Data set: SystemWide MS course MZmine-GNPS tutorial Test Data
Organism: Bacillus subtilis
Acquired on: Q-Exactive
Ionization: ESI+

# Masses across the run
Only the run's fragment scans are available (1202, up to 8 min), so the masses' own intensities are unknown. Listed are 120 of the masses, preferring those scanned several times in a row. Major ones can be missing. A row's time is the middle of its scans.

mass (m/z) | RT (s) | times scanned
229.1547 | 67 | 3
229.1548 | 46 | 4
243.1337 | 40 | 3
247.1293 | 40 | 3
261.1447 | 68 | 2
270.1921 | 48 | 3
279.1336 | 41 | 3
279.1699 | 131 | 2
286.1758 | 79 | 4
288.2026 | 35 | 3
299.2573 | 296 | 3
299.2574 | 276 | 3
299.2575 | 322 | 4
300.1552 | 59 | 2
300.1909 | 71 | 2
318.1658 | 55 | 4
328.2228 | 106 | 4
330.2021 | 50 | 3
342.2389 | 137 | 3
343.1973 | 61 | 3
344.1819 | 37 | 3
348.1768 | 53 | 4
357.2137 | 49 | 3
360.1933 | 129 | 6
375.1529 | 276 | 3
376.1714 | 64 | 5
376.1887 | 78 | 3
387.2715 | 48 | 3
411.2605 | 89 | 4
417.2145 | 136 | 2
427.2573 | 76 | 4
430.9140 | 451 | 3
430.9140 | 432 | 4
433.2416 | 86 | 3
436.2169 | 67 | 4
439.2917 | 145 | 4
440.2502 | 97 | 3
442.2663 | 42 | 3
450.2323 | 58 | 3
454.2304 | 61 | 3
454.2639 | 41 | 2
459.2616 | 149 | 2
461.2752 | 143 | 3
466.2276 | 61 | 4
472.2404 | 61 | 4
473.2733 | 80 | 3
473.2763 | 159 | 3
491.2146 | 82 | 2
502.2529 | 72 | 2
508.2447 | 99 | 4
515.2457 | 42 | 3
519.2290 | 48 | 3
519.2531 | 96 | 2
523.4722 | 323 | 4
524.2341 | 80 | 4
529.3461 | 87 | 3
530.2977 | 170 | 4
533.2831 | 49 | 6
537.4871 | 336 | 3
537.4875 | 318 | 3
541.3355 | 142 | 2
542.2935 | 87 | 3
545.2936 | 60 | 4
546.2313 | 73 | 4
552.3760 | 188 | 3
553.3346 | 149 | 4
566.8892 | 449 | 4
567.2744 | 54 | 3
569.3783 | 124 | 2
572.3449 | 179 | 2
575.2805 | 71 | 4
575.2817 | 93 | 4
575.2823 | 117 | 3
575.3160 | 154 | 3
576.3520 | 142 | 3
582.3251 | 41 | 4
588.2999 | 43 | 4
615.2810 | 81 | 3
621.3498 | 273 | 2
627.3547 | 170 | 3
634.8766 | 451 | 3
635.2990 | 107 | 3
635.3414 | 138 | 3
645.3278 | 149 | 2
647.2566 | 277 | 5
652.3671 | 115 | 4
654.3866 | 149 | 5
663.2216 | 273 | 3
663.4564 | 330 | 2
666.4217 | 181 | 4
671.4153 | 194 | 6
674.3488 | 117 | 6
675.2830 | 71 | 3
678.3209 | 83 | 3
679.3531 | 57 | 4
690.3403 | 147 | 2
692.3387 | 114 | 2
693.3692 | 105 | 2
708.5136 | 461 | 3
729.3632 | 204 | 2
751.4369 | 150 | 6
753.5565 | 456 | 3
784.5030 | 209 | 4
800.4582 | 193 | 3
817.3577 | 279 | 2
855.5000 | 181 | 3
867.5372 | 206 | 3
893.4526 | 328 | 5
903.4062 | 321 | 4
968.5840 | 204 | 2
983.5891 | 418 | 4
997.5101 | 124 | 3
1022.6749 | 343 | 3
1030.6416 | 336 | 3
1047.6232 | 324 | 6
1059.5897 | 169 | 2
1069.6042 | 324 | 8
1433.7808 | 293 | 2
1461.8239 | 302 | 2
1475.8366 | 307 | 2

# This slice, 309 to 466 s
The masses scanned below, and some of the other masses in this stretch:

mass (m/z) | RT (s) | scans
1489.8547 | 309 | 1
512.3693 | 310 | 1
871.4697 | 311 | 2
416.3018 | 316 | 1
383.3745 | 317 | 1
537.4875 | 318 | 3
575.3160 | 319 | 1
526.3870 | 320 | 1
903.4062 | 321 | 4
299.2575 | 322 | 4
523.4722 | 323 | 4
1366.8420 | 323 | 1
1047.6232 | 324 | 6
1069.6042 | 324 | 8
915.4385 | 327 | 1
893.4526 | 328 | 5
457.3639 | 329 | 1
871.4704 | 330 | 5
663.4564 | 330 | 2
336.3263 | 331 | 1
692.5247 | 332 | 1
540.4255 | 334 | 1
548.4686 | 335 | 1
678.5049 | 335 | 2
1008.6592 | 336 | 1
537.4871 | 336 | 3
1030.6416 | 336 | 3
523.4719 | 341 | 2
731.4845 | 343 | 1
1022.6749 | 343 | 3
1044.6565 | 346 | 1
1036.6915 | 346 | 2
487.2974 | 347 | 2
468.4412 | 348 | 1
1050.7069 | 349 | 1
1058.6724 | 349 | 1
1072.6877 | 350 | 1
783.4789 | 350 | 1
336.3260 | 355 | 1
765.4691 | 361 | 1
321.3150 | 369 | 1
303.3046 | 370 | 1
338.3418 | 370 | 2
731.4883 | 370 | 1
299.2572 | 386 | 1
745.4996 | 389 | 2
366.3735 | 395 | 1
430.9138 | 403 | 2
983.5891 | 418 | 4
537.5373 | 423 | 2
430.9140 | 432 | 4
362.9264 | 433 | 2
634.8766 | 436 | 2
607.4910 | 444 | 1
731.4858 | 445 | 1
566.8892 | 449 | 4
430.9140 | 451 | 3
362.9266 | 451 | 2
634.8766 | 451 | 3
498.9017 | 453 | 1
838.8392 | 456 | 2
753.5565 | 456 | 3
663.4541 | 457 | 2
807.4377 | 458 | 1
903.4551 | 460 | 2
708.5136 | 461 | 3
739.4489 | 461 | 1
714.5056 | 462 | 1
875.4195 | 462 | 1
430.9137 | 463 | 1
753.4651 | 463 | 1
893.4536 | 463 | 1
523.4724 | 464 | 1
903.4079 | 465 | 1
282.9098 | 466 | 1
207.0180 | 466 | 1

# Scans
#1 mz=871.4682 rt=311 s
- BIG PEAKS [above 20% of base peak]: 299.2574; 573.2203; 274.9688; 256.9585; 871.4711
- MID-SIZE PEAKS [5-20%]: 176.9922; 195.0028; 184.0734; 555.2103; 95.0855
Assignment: Small ions: 95.0855 C7H11+.

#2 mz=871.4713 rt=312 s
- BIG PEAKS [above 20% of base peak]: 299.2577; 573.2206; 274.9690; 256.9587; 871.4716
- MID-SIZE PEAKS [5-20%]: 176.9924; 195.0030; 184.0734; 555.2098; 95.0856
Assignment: Small ions: 95.0856 C7H11+.

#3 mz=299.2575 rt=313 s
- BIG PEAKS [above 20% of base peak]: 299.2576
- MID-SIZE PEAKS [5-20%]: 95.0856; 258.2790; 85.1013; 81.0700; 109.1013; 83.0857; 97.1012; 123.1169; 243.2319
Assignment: Tentatively the lipid MG 15:0 (C18H36O4, [M+H-H2O]+). Confidence 0.61.

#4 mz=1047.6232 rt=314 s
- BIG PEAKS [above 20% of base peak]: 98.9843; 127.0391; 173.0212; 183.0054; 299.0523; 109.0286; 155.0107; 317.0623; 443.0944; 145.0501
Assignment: Assigned ions: 183.0054 C4H8O6P+, 173.0212 C3H10O6P+, 127.0391 C6H7O3+, 98.9843 H4O4P+. C50H96O20P+; most likely C50H95O20P as [M+H]+. No structure assigned. Confidence 0.70.
Chance of each structure for C50H95O20P [M+H]+: CCCCCCCCCCCCCCCC(=O)OCC(COC1OC(COC2OC(COP(=O)(O)OCC(O)CO)C(O)C(O)C2O)C(O)C(O)C1O)OC(=O)CCCCCCCCCCCCCCC 0.24; none of these 0.76

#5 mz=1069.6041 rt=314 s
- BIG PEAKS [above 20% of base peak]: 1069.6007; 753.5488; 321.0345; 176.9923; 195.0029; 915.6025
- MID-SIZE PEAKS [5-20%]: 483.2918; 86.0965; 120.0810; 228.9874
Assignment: Appears at about the same time as scan 4, and the two masses fit one molecule, C50H95O20P, as [M+H]+ there and [M+Na]+ here. Without that clue: Small ions: 120.0810 C8H10N+, 86.0965 C5H12N+.

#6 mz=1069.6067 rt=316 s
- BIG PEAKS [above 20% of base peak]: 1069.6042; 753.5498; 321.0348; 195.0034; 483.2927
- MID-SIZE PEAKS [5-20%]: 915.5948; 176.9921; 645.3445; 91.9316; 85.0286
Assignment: Appears at about the same time as scan 4, and together they fit one molecule, C50H95O20P, as [M+H]+ there and [M+Na]+ here. That would make the ion C50H95NaO20P+.

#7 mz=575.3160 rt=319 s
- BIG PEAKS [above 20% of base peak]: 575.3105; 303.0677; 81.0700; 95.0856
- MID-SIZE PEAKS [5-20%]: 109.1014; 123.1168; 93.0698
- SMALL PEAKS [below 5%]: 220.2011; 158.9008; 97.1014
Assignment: Small ions: 123.1168 C9H15+, 109.1014 C8H13+, 95.0856 C7H11+, 93.0698 C7H9+, 81.0700 C6H9+.

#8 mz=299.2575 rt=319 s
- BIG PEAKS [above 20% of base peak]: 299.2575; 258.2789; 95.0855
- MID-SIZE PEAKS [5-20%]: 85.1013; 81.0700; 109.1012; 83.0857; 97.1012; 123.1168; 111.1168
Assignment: Ion formula C18H35O3+; adduct and structure open. Confidence 1.00.

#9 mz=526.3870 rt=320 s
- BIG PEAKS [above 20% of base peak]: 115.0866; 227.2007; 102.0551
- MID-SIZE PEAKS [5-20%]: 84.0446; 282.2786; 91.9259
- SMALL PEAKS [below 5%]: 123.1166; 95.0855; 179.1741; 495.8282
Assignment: Small ions: 115.0866 C5H11N2O+, 102.0551 C4H8NO2+, 84.0446 C4H6NO+. Commonly read as 84.0446 (glutamate or glutamine fragment), though other structures fit.

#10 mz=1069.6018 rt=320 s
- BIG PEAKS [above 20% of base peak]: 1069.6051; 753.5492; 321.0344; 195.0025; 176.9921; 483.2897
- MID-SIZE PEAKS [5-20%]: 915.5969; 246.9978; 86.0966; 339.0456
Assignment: Appears at about the same time as scan 4, and the two masses fit one molecule, C50H95O20P, as [M+H]+ there and [M+Na]+ here. The ion is then C50H95NaO20P+.

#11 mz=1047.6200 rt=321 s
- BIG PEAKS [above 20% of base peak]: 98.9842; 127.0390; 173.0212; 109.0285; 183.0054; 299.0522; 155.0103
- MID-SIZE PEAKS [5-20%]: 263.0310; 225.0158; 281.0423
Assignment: Best ion formula, uncertain: C50H96O20P+. Confidence 0.70.

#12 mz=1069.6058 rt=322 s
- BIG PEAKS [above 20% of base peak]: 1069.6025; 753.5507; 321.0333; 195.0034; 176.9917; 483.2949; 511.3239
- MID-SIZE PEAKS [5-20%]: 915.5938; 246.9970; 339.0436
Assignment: Appears at about the same time as scan 4, and together they fit one molecule, C50H95O20P, as [M+H]+ there and [M+Na]+ here. The ion is then C50H95NaO20P+.

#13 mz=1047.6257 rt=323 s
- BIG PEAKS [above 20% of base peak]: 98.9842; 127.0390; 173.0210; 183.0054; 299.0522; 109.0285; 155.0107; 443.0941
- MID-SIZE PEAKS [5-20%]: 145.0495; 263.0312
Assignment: Assigned ions: 299.0522 C9H16O9P+, 183.0054 C4H8O6P+, 173.0210 C3H10O6P+, 127.0390 C6H7O3+, 109.0285 C6H5O2+, 98.9842 H4O4P+. C50H96O20P+; most likely C50H95O20P as [M+H]+. No structure assigned. Confidence 0.70.
Chance of each structure for C50H95O20P [M+H]+: CCCCCCCCCCCCCCCC(=O)OCC(COC1OC(COC2OC(COP(=O)(O)OCC(O)CO)C(O)C(O)C2O)C(O)C(O)C1O)OC(=O)CCCCCCCCCCCCCCC 0.24; none of these 0.76

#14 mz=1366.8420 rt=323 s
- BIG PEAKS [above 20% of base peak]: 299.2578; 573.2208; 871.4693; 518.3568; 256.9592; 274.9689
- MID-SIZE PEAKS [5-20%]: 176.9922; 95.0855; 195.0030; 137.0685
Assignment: Small ions: 95.0855 C7H11+.

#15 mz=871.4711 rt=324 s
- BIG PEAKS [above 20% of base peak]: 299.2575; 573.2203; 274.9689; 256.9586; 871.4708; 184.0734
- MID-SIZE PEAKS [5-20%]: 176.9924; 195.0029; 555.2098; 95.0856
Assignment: Small ions: 95.0856 C7H11+.

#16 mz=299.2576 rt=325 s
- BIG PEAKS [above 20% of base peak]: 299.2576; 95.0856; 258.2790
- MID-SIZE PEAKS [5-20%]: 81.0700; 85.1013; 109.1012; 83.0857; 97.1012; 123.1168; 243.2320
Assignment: Peaks explained: 95.0856 C7H11+, 81.0700 C6H9+. Tentatively the lipid MG 15:0 (C18H36O4, [M+H-H2O]+). Confidence 0.61.

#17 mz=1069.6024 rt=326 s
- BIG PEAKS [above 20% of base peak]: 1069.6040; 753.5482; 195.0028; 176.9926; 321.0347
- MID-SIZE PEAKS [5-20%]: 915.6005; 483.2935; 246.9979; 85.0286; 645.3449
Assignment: This mass peaks at the same time as that of scan 4, and together they fit one molecule, C50H95O20P, as [M+H]+ there and [M+Na]+ here. So this ion is probably C50H95NaO20P+.

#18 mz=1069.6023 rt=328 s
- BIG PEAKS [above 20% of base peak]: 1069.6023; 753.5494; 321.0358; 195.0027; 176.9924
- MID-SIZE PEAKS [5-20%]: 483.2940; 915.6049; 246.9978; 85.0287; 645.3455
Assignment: This mass peaks at the same time as that of scan 4, and the two masses fit one molecule, C50H95O20P, as [M+H]+ there and [M+Na]+ here. Without that clue: Small ions: 85.0287 C4H5O2+.

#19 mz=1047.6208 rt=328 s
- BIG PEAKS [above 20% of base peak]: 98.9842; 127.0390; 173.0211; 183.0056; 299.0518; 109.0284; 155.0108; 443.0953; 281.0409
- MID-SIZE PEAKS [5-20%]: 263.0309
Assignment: Best ion formula, uncertain: C50H96O20P+. Confidence 0.70.

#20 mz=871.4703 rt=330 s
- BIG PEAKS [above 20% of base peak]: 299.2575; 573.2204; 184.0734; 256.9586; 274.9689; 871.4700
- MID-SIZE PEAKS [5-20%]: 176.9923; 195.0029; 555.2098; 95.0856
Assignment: Small ions: 95.0856 C7H11+.

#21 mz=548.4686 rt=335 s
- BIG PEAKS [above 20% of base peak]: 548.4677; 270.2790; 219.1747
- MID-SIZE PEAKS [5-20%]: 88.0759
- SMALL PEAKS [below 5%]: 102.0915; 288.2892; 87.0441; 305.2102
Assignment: Ranked ion formulas (unconfirmed): C34H62NO4+, score 0.79. If C34H62NO4+: fragment formulas: 288.2892 C17H38NO2+, 270.2790 C17H36NO+, 219.1747 C15H23O+.

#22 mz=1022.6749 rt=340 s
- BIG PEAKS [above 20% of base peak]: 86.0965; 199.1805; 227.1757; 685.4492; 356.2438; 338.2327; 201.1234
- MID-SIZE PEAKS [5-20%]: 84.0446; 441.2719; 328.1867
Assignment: Peaks explained: 338.2327 C19H32NO4+, 227.1757 C12H23N2O2+, 201.1234 C9H17N2O3+, 199.1805 C11H23N2O+, 86.0965 C5H12N+, 84.0446 C4H6NO+. C52H92N7O13+; most likely C52H91N7O13 as [M+H]+. No structure assigned. Confidence 1.00. Likely class: Peptidomimetics.

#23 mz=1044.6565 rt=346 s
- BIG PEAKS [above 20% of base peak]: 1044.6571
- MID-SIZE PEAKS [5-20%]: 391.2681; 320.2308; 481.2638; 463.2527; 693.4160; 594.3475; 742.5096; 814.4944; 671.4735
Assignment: Comes out with scan 22, and the two masses fit one molecule, C52H91N7O13, as [M+H]+ there and [M+Na]+ here. The ion is then C52H91N7NaO13+.

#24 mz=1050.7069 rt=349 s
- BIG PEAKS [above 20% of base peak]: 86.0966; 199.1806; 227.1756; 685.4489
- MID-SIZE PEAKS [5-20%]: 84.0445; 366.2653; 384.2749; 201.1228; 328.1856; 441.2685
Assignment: C54H96N7O13+; most likely C54H95N7O13 as [M+H]+. No structure assigned. Confidence 0.94. Likely class: Peptidomimetics.
Chance of each structure for C54H95N7O13 [M+H]+: Surfactin D, CC(C)CCCCCCCCCCC1CC(=O)NC(CCC(=O)O)C(=O)NC(CC(C)C)C(=O)NC(CC(C)C)C(=O)NC(C(C)C)C(=O)NC(CC(=O)O)C(=O)NC(CC(C)C)C(=O)NC(CC(C)C)C(=O)O1 0.15; CCCCCCCCCCCCCC1CC(=O)NC(CCC(=O)O)C(=O)NC(CC(C)C)C(=O)NC(CC(C)C)C(=O)NC(C(C)C)C(=O)NC(CC(=O)O)C(=O)NC(CC(C)C)C(=O)NC(CC(C)C)C(=O)O1 (in silico) 0.14; CCC(C)C1NC(=O)C(CC(C)C)NC(=O)C(CC(=O)O)NC(=O)C(C(C)C)NC(=O)C(CC(C)C)NC(=O)C(CC(C)C)NC(=O)C(CCC(=O)O)NC(=O)CC(CCCCCCCCCCC(C)C)OC1=O (in silico) 0.04; none of these 0.67

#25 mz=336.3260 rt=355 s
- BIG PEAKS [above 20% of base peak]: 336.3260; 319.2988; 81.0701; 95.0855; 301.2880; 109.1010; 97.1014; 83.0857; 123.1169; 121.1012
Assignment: Neutral losses: NH3 to 319.2988, H2O + NH3 to 301.2880. Tentatively the lipid FA 22:2 amide (C22H41NO, [M+H]+). Confidence 0.60.

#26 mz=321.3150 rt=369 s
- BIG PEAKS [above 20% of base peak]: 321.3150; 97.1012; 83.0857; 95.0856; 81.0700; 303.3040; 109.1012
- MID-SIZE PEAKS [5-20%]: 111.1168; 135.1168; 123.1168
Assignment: Ion formula C22H41O+; adduct and structure open. Confidence 1.00. Likely class: Fatty Acyls.

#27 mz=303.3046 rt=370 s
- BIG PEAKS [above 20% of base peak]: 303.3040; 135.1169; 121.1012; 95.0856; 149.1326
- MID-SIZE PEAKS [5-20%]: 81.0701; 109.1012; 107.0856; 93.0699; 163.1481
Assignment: Assigned ions: 149.1326 C11H17+, 135.1169 C10H15+, 121.1012 C9H13+, 109.1012 C8H13+, 95.0856 C7H11+, 81.0701 C6H9+. Ion formula C22H39+; adduct and structure open. May be an in-source fragment. Confidence 1.00.

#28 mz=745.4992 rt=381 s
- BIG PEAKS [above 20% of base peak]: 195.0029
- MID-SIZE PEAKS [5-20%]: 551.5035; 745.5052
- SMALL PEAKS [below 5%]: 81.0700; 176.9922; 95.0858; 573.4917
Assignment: C38H75NaO10P+; most likely C38H75O10P as [M+Na]+. No structure assigned. Confidence 0.99. Likely class: Glycerophospholipids.

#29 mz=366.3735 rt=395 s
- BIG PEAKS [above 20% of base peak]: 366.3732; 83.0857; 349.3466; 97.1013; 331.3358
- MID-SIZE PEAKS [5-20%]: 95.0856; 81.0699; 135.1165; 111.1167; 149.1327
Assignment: Neutral losses: NH3 to 349.3466, H2O + NH3 to 331.3358. Fragment formulas: 349.3466 C24H45O+, 97.1013 C7H13+, 83.0857 C6H11+. Tentatively the lipid FA 24:1 amide (C24H47NO, [M+H]+). Confidence 0.53.

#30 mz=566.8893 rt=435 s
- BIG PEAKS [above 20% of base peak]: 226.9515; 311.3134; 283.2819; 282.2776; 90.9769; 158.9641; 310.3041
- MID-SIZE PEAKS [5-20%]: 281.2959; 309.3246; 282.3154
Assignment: Reads as salt cluster ion. A better scan would help confirm this. Confidence 0.80.

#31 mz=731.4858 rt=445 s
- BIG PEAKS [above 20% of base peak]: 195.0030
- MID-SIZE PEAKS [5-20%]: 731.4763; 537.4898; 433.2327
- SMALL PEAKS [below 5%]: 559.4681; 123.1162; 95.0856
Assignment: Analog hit: PG 32:0 | [M+Na]+ | delta -14.0157 | -CH2. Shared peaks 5, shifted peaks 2. Likely C37H73O10P, observed as [M+Na]+. Suggests one CH2 fewer (demethylated form or lower homolog). Treat the relationship as a lead only.

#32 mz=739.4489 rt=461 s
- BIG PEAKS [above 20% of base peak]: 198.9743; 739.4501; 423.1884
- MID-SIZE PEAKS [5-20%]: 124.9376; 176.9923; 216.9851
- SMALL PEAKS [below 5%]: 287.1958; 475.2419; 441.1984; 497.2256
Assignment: Ranked ion formulas (unconfirmed): C37H73O8P2S+, score 0.15.

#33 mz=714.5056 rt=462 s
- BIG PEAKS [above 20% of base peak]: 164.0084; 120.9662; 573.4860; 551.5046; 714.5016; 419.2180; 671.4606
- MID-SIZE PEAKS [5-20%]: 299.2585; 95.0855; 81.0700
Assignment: C37H74NNaO8P+; most likely C37H74NO8P as [M+Na]+. No structure assigned. Confidence 0.97. Likely class: Glycerophospholipids.

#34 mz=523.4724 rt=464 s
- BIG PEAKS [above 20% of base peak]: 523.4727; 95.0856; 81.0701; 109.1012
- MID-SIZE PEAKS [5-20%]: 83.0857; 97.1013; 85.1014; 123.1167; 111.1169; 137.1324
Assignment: Best ion formula, uncertain: C33H63O4+. Confidence 0.66.

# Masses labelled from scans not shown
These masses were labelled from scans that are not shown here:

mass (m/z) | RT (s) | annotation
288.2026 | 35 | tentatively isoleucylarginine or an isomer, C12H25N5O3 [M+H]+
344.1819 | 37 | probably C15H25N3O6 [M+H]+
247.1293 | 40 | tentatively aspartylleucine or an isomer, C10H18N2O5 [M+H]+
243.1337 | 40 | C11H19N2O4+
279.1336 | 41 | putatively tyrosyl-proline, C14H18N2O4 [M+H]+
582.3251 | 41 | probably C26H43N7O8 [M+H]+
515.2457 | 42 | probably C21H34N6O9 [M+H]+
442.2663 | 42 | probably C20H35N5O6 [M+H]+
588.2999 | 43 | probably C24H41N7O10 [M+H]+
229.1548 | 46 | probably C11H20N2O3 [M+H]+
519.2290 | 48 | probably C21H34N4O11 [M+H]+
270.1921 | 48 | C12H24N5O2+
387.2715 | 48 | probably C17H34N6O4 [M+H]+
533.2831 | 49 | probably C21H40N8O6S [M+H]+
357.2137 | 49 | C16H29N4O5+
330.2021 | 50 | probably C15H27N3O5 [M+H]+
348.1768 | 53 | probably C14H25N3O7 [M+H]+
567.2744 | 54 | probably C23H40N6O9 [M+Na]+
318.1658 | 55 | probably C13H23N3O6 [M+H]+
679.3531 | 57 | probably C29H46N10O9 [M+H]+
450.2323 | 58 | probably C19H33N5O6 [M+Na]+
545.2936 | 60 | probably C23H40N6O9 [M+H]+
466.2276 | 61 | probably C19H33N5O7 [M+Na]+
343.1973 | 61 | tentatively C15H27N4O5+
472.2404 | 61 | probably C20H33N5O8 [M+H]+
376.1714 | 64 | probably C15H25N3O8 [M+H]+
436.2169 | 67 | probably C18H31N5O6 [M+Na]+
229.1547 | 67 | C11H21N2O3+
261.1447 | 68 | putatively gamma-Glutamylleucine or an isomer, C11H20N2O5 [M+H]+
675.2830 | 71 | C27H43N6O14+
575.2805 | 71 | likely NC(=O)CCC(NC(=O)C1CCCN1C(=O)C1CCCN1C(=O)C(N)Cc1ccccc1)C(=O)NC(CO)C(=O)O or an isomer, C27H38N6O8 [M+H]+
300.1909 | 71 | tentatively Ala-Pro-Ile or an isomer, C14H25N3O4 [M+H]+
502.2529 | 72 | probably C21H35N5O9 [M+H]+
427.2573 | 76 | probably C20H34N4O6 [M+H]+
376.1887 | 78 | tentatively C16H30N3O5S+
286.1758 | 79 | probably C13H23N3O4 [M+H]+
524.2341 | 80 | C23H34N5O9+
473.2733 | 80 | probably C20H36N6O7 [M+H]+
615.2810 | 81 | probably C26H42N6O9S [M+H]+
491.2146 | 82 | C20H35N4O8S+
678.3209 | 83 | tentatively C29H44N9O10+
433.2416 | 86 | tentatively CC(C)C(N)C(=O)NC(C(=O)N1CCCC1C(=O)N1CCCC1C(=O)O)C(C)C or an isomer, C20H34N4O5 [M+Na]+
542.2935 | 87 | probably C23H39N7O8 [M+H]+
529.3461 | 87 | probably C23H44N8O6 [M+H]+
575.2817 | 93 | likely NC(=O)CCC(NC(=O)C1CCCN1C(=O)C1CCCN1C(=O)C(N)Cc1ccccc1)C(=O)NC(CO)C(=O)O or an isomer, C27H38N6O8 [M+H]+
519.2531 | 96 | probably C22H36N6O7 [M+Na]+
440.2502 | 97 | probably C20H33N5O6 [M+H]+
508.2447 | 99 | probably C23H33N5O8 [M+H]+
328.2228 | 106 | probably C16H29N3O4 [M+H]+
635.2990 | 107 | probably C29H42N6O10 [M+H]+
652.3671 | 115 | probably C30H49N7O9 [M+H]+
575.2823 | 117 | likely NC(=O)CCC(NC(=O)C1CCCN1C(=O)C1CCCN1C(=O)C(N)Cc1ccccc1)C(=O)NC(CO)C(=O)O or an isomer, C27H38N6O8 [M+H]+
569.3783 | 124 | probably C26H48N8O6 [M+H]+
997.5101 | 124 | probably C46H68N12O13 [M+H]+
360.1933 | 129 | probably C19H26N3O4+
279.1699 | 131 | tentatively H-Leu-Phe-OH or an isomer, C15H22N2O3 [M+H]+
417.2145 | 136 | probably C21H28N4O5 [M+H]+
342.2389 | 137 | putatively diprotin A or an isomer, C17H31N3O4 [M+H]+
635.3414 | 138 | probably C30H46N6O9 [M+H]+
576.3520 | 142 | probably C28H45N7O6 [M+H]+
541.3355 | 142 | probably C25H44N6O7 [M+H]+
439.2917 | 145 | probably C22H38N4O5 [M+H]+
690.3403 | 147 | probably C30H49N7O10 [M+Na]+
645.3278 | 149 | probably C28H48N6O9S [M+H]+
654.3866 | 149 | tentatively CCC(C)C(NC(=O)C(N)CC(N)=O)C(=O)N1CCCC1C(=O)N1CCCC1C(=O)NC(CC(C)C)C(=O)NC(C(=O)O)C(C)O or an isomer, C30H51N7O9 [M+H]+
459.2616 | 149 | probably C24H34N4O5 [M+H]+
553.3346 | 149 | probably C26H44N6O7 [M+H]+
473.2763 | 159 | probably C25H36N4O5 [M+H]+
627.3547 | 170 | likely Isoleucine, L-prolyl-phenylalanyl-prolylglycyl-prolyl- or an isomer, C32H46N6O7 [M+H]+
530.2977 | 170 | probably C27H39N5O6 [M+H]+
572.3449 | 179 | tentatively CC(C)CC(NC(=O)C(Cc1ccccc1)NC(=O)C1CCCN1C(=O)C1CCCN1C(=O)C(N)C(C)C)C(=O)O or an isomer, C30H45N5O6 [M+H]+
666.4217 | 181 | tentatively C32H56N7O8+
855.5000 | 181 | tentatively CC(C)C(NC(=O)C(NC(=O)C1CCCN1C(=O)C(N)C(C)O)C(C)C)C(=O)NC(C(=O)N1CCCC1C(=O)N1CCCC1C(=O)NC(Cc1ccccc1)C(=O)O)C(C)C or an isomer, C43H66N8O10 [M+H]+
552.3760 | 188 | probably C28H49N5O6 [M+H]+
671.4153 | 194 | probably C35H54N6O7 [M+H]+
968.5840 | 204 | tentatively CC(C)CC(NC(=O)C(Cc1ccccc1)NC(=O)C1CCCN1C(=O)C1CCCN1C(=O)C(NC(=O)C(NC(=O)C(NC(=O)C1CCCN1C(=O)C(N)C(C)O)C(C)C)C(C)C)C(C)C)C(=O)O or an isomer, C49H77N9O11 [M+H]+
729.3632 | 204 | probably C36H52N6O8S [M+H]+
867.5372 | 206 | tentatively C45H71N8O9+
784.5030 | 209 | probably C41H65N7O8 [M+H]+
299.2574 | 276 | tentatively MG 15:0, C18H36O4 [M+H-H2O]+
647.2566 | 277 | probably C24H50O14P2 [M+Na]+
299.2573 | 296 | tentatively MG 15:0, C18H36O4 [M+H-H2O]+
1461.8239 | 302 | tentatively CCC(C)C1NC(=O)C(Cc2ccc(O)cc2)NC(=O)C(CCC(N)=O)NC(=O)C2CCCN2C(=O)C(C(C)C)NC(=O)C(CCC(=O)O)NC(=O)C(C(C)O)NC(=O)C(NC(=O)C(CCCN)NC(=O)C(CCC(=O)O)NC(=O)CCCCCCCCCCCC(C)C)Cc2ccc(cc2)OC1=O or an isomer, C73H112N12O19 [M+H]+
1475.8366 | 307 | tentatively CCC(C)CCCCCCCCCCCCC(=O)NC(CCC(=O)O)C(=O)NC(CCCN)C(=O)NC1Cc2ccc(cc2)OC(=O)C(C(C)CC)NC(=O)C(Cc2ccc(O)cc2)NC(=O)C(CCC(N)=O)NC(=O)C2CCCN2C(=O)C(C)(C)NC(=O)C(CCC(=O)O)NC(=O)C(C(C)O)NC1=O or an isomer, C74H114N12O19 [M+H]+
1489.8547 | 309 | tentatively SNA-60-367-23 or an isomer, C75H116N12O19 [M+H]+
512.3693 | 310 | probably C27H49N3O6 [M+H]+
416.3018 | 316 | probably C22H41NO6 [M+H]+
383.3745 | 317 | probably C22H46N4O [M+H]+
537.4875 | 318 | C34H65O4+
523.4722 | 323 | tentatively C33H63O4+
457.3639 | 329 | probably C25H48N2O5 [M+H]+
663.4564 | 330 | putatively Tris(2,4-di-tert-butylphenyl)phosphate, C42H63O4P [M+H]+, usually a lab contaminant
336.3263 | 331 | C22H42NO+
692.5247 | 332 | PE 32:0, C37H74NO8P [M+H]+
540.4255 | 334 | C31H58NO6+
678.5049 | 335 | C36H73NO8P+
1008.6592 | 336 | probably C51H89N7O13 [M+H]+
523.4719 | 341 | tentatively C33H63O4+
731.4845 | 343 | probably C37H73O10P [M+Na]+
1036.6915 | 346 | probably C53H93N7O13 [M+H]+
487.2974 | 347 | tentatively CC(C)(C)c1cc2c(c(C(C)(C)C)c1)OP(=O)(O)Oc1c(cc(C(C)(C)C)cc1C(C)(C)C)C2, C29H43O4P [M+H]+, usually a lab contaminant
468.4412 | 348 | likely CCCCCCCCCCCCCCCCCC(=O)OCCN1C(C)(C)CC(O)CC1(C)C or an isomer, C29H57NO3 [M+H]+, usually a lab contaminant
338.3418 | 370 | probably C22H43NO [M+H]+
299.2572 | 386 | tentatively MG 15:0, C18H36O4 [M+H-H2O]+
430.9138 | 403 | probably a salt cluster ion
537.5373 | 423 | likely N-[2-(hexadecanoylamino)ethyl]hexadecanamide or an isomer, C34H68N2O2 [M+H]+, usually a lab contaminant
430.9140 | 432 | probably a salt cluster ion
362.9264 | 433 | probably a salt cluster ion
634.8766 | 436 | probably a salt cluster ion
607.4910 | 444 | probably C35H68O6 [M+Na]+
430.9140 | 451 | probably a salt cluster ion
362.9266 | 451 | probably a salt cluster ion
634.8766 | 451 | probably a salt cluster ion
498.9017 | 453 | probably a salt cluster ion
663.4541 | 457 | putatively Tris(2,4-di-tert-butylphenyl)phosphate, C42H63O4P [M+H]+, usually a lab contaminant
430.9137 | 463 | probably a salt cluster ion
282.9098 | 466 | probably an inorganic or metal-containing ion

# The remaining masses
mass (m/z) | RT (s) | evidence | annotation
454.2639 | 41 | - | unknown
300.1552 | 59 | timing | probably [M+H-H2O]+ of the molecule that gives 318.1658 (C13H23N3O6)
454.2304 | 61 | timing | probably [M+H-H2O]+ of the molecule that gives 472.2404 (C20H33N5O8)
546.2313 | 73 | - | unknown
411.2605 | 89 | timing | probably [M+H]+ of the molecule that gives 433.2416 (C20H34N4O5)
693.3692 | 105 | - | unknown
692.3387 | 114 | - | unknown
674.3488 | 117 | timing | probably [M+Na]+ of the molecule that gives 652.3671 (C30H49N7O9)
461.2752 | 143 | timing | probably [M+Na]+ of the molecule that gives 439.2917 (C22H38N4O5)
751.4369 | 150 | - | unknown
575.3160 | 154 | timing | probably [M+Na]+ of the molecule that gives 553.3346 (C26H44N6O7)
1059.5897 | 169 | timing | probably [2M+H]+ of the molecule that gives 530.2977 (C27H39N5O6)
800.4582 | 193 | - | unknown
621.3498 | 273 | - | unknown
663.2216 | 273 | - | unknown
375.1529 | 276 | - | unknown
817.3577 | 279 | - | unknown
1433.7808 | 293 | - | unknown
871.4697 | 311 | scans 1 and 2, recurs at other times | unknown (perhaps background, or a peak's tail)
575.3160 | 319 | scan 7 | unknown
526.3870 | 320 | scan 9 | unknown
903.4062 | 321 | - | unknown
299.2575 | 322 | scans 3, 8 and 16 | tentatively MG 15:0, C18H36O4 [M+H-H2O]+
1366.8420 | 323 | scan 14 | unknown
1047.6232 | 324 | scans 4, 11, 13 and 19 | probably C50H95O20P [M+H]+
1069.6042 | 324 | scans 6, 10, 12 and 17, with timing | probably [M+Na]+ of the molecule that gives 1047.6232 (C50H95O20P)
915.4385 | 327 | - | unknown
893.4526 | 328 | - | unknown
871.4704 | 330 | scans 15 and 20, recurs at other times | unknown (perhaps background, or a peak's tail)
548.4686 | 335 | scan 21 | unknown
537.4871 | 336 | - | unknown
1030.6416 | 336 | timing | probably [M+Na]+ of the molecule that gives 1008.6592 (C51H89N7O13)
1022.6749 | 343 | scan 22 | probably C52H91N7O13 [M+H]+
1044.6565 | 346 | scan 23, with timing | probably [M+Na]+ of the molecule that gives 1022.6749 (C52H91N7O13)
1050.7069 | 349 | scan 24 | probably C54H95N7O13 [M+H]+
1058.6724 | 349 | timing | probably [M+Na]+ of the molecule that gives 1036.6915 (C53H93N7O13)
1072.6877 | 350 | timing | probably [M+Na]+ of the molecule that gives 1050.7069 (C54H95N7O13)
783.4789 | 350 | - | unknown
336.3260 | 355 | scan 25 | tentatively FA 22:2 amide, C22H41NO [M+H]+, usually a lab contaminant
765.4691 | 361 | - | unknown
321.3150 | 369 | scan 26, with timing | probably [M+H-NH3]+ of the molecule that gives 338.3418 (C22H43NO)
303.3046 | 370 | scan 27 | C22H39+
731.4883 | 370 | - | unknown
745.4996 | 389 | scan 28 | probably C38H75O10P [M+Na]+
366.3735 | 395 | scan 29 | tentatively FA 24:1 amide, C24H47NO [M+H]+, usually a lab contaminant
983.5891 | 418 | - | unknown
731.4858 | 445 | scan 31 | probably C37H73O10P [M+Na]+
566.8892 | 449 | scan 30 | probably a salt cluster ion
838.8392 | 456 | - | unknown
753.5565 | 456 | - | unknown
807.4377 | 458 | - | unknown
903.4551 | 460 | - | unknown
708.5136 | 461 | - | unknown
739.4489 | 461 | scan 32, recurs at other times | unknown (perhaps background, or a peak's tail)
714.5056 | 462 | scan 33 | probably C37H74NO8P [M+Na]+
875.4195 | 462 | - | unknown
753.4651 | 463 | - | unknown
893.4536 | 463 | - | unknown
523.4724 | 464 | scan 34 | tentatively C33H63O4+
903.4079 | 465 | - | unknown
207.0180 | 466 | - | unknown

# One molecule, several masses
- At 55 s, 2 masses probably come from one molecule, C13H23N3O6: 318.1658 [M+H]+ and 300.1552 [M+H-H2O]+.
- At 61 s, 2 masses probably come from one molecule, C20H33N5O8: 472.2404 [M+H]+ and 454.2304 [M+H-H2O]+.
- At 86 s, 2 masses probably come from one molecule, tentatively CC(C)C(N)C(=O)NC(C(=O)N1CCCC1C(=O)N1CCCC1C(=O)O)C(C)C or an isomer (C20H34N4O5): 433.2416 [M+Na]+ and 411.2605 [M+H]+.
- At 115 s, 2 masses probably come from one molecule, C30H49N7O9: 652.3671 [M+H]+ and 674.3488 [M+Na]+.
- At 145 s, 2 masses probably come from one molecule, C22H38N4O5: 439.2917 [M+H]+ and 461.2752 [M+Na]+.
- At 149 s, 2 masses probably come from one molecule, C26H44N6O7: 553.3346 [M+H]+ and 575.3160 [M+Na]+.
- At 170 s, 2 masses probably come from one molecule, C27H39N5O6: 530.2977 [M+H]+ and 1059.5897 [2M+H]+.
- At 324 s, 2 masses probably come from one molecule, C50H95O20P: 1047.6232 [M+H]+ and 1069.6042 [M+Na]+.
- At 336 s, 2 masses probably come from one molecule, C51H89N7O13: 1008.6592 [M+H]+ and 1030.6416 [M+Na]+.
- At 343 s, 2 masses probably come from one molecule, C52H91N7O13: 1022.6749 [M+H]+ and 1044.6565 [M+Na]+.
- At 346 s, 2 masses probably come from one molecule, C53H93N7O13: 1036.6915 [M+H]+ and 1058.6724 [M+Na]+.
- At 349 s, 2 masses probably come from one molecule, C54H95N7O13: 1050.7069 [M+H]+ and 1072.6877 [M+Na]+.
- At 370 s, 2 masses probably come from one molecule, C22H43NO: 338.3418 [M+H]+ and 321.3150 [M+H-NH3]+.